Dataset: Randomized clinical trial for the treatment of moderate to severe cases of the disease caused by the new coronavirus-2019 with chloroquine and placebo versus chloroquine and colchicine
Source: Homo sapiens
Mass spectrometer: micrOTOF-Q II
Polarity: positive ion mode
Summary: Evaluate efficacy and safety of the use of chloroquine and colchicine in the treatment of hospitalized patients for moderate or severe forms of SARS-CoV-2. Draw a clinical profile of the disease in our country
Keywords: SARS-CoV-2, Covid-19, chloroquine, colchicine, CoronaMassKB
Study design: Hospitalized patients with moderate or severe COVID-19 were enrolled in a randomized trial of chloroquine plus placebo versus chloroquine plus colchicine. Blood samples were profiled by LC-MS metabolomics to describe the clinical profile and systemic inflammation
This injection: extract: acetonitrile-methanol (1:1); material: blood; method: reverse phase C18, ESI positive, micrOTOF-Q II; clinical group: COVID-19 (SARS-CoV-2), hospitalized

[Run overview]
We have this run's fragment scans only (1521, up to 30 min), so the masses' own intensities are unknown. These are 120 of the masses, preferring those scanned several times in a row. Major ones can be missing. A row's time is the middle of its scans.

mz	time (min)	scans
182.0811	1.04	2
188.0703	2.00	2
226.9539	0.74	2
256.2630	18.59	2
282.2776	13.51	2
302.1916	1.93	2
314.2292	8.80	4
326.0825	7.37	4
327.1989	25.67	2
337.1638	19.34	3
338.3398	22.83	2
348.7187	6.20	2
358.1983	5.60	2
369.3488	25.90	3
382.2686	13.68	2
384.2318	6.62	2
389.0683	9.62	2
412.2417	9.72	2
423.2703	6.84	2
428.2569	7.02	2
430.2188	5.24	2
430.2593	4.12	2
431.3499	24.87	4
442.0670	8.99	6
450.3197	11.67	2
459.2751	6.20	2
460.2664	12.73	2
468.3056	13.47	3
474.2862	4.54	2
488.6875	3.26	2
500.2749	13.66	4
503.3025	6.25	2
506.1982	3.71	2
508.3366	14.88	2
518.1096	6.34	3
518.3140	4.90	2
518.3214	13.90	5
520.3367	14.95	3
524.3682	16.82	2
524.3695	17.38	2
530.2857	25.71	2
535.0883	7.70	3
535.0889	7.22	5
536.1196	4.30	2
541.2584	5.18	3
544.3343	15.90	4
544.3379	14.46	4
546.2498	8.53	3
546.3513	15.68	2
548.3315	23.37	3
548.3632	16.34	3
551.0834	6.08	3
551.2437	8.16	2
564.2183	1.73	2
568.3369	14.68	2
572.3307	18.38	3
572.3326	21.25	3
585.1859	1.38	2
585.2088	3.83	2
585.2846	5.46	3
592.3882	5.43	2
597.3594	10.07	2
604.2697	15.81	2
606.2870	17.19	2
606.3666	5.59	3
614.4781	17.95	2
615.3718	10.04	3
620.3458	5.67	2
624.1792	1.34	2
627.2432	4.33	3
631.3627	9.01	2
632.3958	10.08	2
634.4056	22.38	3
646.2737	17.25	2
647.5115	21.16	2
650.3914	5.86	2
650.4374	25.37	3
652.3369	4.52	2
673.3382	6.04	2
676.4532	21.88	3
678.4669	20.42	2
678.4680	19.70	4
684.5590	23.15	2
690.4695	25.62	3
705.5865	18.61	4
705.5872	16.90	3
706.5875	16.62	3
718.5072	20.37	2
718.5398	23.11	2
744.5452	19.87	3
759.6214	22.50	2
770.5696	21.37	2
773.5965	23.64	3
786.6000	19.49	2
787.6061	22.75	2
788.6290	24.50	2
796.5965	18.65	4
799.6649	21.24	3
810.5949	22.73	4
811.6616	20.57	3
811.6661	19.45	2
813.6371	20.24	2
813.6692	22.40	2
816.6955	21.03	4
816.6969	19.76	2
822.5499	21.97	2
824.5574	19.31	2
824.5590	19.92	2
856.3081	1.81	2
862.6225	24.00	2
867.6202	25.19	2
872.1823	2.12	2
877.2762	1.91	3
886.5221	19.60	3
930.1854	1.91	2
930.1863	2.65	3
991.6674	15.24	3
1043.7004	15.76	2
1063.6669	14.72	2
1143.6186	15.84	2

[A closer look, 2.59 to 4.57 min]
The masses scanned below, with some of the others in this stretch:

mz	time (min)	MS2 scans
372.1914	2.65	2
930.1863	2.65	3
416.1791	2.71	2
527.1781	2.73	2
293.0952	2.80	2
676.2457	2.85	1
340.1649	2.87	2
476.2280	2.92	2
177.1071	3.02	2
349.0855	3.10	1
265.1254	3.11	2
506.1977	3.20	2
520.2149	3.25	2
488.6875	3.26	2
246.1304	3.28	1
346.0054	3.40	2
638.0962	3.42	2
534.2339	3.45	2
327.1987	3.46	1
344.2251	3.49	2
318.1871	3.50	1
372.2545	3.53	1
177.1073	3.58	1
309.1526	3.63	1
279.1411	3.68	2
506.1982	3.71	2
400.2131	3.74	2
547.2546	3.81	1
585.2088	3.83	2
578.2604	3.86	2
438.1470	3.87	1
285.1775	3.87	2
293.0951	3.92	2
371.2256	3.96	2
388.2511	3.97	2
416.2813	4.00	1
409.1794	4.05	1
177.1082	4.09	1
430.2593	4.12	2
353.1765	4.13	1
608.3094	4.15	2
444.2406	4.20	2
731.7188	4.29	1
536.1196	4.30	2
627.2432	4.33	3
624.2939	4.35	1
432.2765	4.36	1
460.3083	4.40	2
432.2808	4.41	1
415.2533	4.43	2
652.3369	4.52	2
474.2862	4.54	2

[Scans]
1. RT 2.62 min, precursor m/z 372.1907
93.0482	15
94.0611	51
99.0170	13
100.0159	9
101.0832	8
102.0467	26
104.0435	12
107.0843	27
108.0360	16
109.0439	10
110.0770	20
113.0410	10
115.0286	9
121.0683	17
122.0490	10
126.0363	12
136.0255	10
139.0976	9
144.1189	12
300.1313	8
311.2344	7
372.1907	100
Low-mass fragments fit 99.0170 C3H3N2O2+. No formula scored well. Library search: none.

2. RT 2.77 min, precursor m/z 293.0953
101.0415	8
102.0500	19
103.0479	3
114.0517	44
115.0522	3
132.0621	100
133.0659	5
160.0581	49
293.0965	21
Best ion formula, uncertain: C10H17N2O8+. This scan alone may not settle the call.

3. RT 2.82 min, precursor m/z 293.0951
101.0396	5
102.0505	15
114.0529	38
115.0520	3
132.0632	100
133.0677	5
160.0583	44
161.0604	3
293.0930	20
Neutral formula C10H16N2O8 ([M+H]+); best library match EDTA, SMILES O=C(O)CN(CCN(CC(=O)O)CC(=O)O)CC(=O)O. Compound class: Organic acids and derivatives > Carboxylic acids and derivatives.

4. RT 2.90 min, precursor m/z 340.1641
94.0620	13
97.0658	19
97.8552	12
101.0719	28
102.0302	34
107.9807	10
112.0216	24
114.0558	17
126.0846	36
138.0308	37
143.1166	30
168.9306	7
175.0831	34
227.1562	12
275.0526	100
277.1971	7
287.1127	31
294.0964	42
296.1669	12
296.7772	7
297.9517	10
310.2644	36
Low-mass fragments fit 114.0558 C5H8NO2+, 101.0719 C4H9N2O+, 97.0658 C6H9O+. No formula scored well. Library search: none.

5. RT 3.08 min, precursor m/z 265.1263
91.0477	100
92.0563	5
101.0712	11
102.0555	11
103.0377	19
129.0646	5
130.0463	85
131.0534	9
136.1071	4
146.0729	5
Low-mass fragments fit 103.0377 C4H7O3+, 102.0555 C4H8NO2+, 101.0712 C4H9N2O+. No formula scored well. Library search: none.

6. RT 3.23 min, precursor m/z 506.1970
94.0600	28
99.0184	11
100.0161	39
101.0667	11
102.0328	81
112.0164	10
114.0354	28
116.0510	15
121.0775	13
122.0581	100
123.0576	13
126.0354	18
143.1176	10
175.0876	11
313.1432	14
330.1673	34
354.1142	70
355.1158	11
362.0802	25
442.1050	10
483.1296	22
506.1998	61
Precursor loses C6H8O6 to 330.1673. No formula scored well. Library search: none.

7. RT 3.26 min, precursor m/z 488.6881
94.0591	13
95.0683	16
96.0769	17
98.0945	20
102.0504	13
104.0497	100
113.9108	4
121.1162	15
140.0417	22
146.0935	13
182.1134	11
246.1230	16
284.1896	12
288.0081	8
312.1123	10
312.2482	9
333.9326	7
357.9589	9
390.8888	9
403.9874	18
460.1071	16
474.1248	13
Low-mass fragments fit 104.0497 C7H6N+, 98.0945 C6H12N+. No formula scored well. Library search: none.

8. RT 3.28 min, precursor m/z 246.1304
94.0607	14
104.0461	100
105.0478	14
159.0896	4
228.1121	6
Candidate ion formulas, none certain: C11H20NO5+ 0.09. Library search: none.

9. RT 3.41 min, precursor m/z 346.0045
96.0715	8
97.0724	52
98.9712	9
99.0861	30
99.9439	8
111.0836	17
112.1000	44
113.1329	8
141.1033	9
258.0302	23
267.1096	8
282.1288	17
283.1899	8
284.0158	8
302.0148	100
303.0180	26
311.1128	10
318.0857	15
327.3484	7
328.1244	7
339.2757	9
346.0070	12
Precursor loses CO2 to 302.0148. Low-mass fragments fit 141.1033 C7H13N2O+, 113.1329 C8H17+. No formula scored well. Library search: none.

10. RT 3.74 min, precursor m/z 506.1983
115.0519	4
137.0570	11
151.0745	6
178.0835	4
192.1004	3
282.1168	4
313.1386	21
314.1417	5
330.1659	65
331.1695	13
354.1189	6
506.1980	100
Precursor loses C6H8O6 to 330.1659. Peaks explained: 354.1189 C16H20NO8+, 282.1168 C10H20NO8+, 192.1004 C11H14NO2+, 151.0745 C9H11O2+. Likely formula C25H31NO10 ([M+H]+, ion C25H32NO10+). Likely class: Isoquinolines and derivatives.

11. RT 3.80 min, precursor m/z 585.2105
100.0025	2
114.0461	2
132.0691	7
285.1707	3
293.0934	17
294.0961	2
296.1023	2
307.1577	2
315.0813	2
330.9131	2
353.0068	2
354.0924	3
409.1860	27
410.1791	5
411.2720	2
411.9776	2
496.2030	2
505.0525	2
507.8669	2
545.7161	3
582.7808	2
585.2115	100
Low-mass fragments fit 100.0025 C3H2NO3+. Candidate ion formulas, none certain: C22H37N2O16+ 0.08. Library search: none.

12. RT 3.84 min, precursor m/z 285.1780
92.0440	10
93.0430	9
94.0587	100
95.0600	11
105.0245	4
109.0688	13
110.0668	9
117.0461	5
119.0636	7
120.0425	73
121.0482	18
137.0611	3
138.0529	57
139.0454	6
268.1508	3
Composition C14H25N2O4+; not identified further. This scan alone may not settle the call.

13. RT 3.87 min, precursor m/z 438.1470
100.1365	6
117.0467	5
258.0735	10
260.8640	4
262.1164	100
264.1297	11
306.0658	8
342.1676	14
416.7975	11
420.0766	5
Precursor loses C6H8O6 to 262.1164. Candidate ion formulas, none certain: C23H24N3O4S+ 0.12. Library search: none.

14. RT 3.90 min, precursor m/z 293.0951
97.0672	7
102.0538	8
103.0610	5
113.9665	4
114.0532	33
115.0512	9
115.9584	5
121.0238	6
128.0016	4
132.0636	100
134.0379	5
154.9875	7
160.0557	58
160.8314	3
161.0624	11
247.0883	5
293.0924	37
Assigned product ions: 132.0636 C5H10NO3+, 121.0238 C2H5N2O4+, 115.0512 C4H7N2O2+, 114.0532 C5H8NO2+, 102.0538 C4H8NO2+. Tentatively EDTA, O=C(O)CN(CCN(CC(=O)O)CC(=O)O)CC(=O)O (C10H16N2O8, [M+H]+). Likely class: Carboxylic acids and derivatives.
Possible structures for C10H16N2O8 [M+H]+ (probability):
- EDTA, O=C(O)CN(CCN(CC(=O)O)CC(=O)O)CC(=O)O, p=57%
- other, p=43%

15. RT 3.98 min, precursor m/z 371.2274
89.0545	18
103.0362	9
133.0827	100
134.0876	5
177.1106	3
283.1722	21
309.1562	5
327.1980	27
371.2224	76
Best ion formula, uncertain: C16H35O9+. This ion alone may not settle the call.

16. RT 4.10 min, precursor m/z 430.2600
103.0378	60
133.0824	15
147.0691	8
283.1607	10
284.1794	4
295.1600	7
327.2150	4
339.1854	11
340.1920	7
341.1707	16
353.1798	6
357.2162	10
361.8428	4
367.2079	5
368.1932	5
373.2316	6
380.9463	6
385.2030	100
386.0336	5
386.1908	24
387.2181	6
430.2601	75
Precursor loses C2H7N to 385.2030. Low-mass fragments fit 103.0378 C4H7O3+. No formula scored well. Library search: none.

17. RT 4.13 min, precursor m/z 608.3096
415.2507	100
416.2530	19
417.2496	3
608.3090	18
Likely formula C24H46O16 ([M+NH4]+, ion C24H50NO16+).
Possible structures for C24H46O16 [M+NH4]+ (probability):
- O=C(O)C1OC(OCCOCCOCCOCCOCCOCCOCCOCCOCCO)C(O)C(O)C1O (in silico), p=19%
- other, p=81%

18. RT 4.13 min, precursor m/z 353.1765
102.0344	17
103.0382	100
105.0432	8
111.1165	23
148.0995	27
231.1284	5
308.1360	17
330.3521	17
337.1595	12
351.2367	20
Low-mass fragments fit 111.1165 C8H15+, 103.0382 C4H7O3+. No formula scored well. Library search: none.

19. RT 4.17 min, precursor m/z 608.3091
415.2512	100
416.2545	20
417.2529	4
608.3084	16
Likely formula C24H46O16 ([M+NH4]+, ion C24H50NO16+).
Possible structures for C24H46O16 [M+NH4]+ (probability):
- O=C(O)C1OC(OCCOCCOCCOCCOCCOCCOCCOCCOCCO)C(O)C(O)C1O (in silico), p=19%
- other, p=81%

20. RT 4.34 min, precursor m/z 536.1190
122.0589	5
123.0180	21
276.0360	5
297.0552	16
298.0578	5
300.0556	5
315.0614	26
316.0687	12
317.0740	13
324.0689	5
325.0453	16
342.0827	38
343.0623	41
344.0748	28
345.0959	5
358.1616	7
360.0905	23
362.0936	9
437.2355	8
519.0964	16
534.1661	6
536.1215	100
Precursor loses NH3 to 519.0964, C6H8O6 to 360.0905. No formula scored well. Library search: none.

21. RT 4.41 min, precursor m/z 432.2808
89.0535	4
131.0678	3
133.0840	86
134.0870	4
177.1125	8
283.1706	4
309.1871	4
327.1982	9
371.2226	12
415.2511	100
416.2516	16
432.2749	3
Fragment formulas: 415.2511 C18H39O10+, 371.2226 C16H35O9+, 327.1982 C14H31O8+, 133.0840 C6H13O3+. Likely Nonaethylene glycol, OCCOCCOCCOCCOCCOCCOCCOCCOCCO (C18H38O10, [M+NH4]+). Likely class: Organooxygen compounds.
Possible structures for C18H38O10 [M+NH4]+ (probability):
- Nonaethylene glycol, OCCOCCOCCOCCOCCOCCOCCOCCOCCO, p=85%
- other, p=15%

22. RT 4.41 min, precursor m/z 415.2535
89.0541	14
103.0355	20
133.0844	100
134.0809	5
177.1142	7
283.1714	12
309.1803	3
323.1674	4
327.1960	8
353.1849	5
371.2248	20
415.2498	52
Appears at about the same time as scan 21, and the two masses fit one molecule, C18H38O10, as [M+NH4]+ there and [M+H]+ here. Tentatively Nonaethylene glycol, OCCOCCOCCOCCOCCOCCOCCOCCOCCO (C18H38O10, [M+H]+).
Possible structures for C18H38O10 [M+H]+ (probability):
- Nonaethylene glycol, OCCOCCOCCOCCOCCOCCOCCOCCOCCO, p=59%
- CCOCCOCCOCCOCCOCC(O)OCCOCCOCCO, p=3%
- other, p=38%

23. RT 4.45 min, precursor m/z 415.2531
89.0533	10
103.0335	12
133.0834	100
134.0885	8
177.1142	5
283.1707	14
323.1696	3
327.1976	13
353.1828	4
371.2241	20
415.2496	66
Comes out with scan 21, and together they fit one molecule, C18H38O10, as [M+NH4]+ there and [M+H]+ here. So this ion is probably C18H39O10+.

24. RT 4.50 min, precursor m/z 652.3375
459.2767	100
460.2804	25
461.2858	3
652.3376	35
Likely formula C26H50O17 ([M+NH4]+, ion C26H54NO17+).
Possible structures for C26H50O17 [M+NH4]+ (probability):
- O=C(O)C1OC(OCCOCCOCCOCCOCCOCCOCCOCCOCCOCCO)C(O)C(O)C1O (in silico), p=20%
- other, p=80%

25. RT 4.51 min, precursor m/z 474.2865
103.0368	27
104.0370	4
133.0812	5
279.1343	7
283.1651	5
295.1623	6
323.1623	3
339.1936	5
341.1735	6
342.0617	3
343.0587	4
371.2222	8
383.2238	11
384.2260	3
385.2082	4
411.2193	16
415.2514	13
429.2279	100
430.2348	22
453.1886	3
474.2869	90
Precursor loses C2H7N to 429.2279, C3H9NO2 to 383.2238. No formula scored well. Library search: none.

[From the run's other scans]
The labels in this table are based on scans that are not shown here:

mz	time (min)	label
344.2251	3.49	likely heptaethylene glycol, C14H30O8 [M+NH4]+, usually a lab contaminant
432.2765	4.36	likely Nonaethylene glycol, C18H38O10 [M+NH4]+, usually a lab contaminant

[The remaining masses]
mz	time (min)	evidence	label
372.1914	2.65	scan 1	unknown
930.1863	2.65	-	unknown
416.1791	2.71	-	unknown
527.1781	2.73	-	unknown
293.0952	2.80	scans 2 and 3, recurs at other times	putatively EDTA, C10H16N2O8 [M+H]+, usually a lab contaminant (perhaps background, or a peak's tail)
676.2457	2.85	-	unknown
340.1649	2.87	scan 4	unknown
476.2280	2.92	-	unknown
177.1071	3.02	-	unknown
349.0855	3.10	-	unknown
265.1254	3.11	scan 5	unknown
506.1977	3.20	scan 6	unknown
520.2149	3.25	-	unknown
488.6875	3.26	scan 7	unknown
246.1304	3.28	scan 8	unknown
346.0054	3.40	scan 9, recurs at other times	unknown (perhaps background, or a peak's tail)
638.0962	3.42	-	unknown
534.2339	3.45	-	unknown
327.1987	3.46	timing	probably [M+H]+ of the molecule that gives 344.2251 (likely heptaethylene glycol), usually a lab contaminant
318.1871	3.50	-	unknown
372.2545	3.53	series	probably a PEG-type polymer or detergent, in a series with steps of C2H4O
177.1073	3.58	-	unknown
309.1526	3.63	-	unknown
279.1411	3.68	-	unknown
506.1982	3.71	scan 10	probably C25H31NO10 [M+H]+
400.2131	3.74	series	probably a PEG-type polymer or detergent, in a series with steps of C2H4O
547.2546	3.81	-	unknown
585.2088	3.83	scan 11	unknown
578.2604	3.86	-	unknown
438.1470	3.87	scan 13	unknown
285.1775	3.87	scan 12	probably C14H25N2O4+
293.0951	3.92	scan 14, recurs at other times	tentatively EDTA, C10H16N2O8 [M+H]+, usually a lab contaminant (perhaps background, or a peak's tail)
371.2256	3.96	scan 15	tentatively C16H35O9+
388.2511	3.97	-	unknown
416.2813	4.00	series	probably a PEG-type polymer or detergent, in a series with steps of C2H4O
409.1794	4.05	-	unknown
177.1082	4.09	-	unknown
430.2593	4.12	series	probably a PEG-type polymer or detergent, in a series with steps of C2H4O
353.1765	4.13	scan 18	unknown
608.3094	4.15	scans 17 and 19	probably C24H46O16 [M+NH4]+
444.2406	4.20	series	probably a PEG-type polymer or detergent, in a series with steps of C2H4O
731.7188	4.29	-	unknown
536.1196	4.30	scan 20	unknown
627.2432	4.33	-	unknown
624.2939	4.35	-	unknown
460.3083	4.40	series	probably a PEG-type polymer or detergent, in a series with steps of C2H4O
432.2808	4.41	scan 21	likely Nonaethylene glycol, C18H38O10 [M+NH4]+, usually a lab contaminant
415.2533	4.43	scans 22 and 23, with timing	probably [M+H]+ of the molecule that gives 432.2808 (likely Nonaethylene glycol), usually a lab contaminant
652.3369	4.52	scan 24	probably C26H50O17 [M+NH4]+
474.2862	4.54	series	probably a PEG-type polymer or detergent, in a series with steps of C2H4O

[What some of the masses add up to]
- At 3.49 min, 2 masses probably come from one molecule, likely heptaethylene glycol (C14H30O8), usually a lab contaminant: 344.2251 [M+NH4]+ and 327.1987 [M+H]+.
- At 4.41 min, 2 masses probably come from one molecule, likely Nonaethylene glycol (C18H38O10), usually a lab contaminant: 432.2808 [M+NH4]+ and 415.2533 [M+H]+.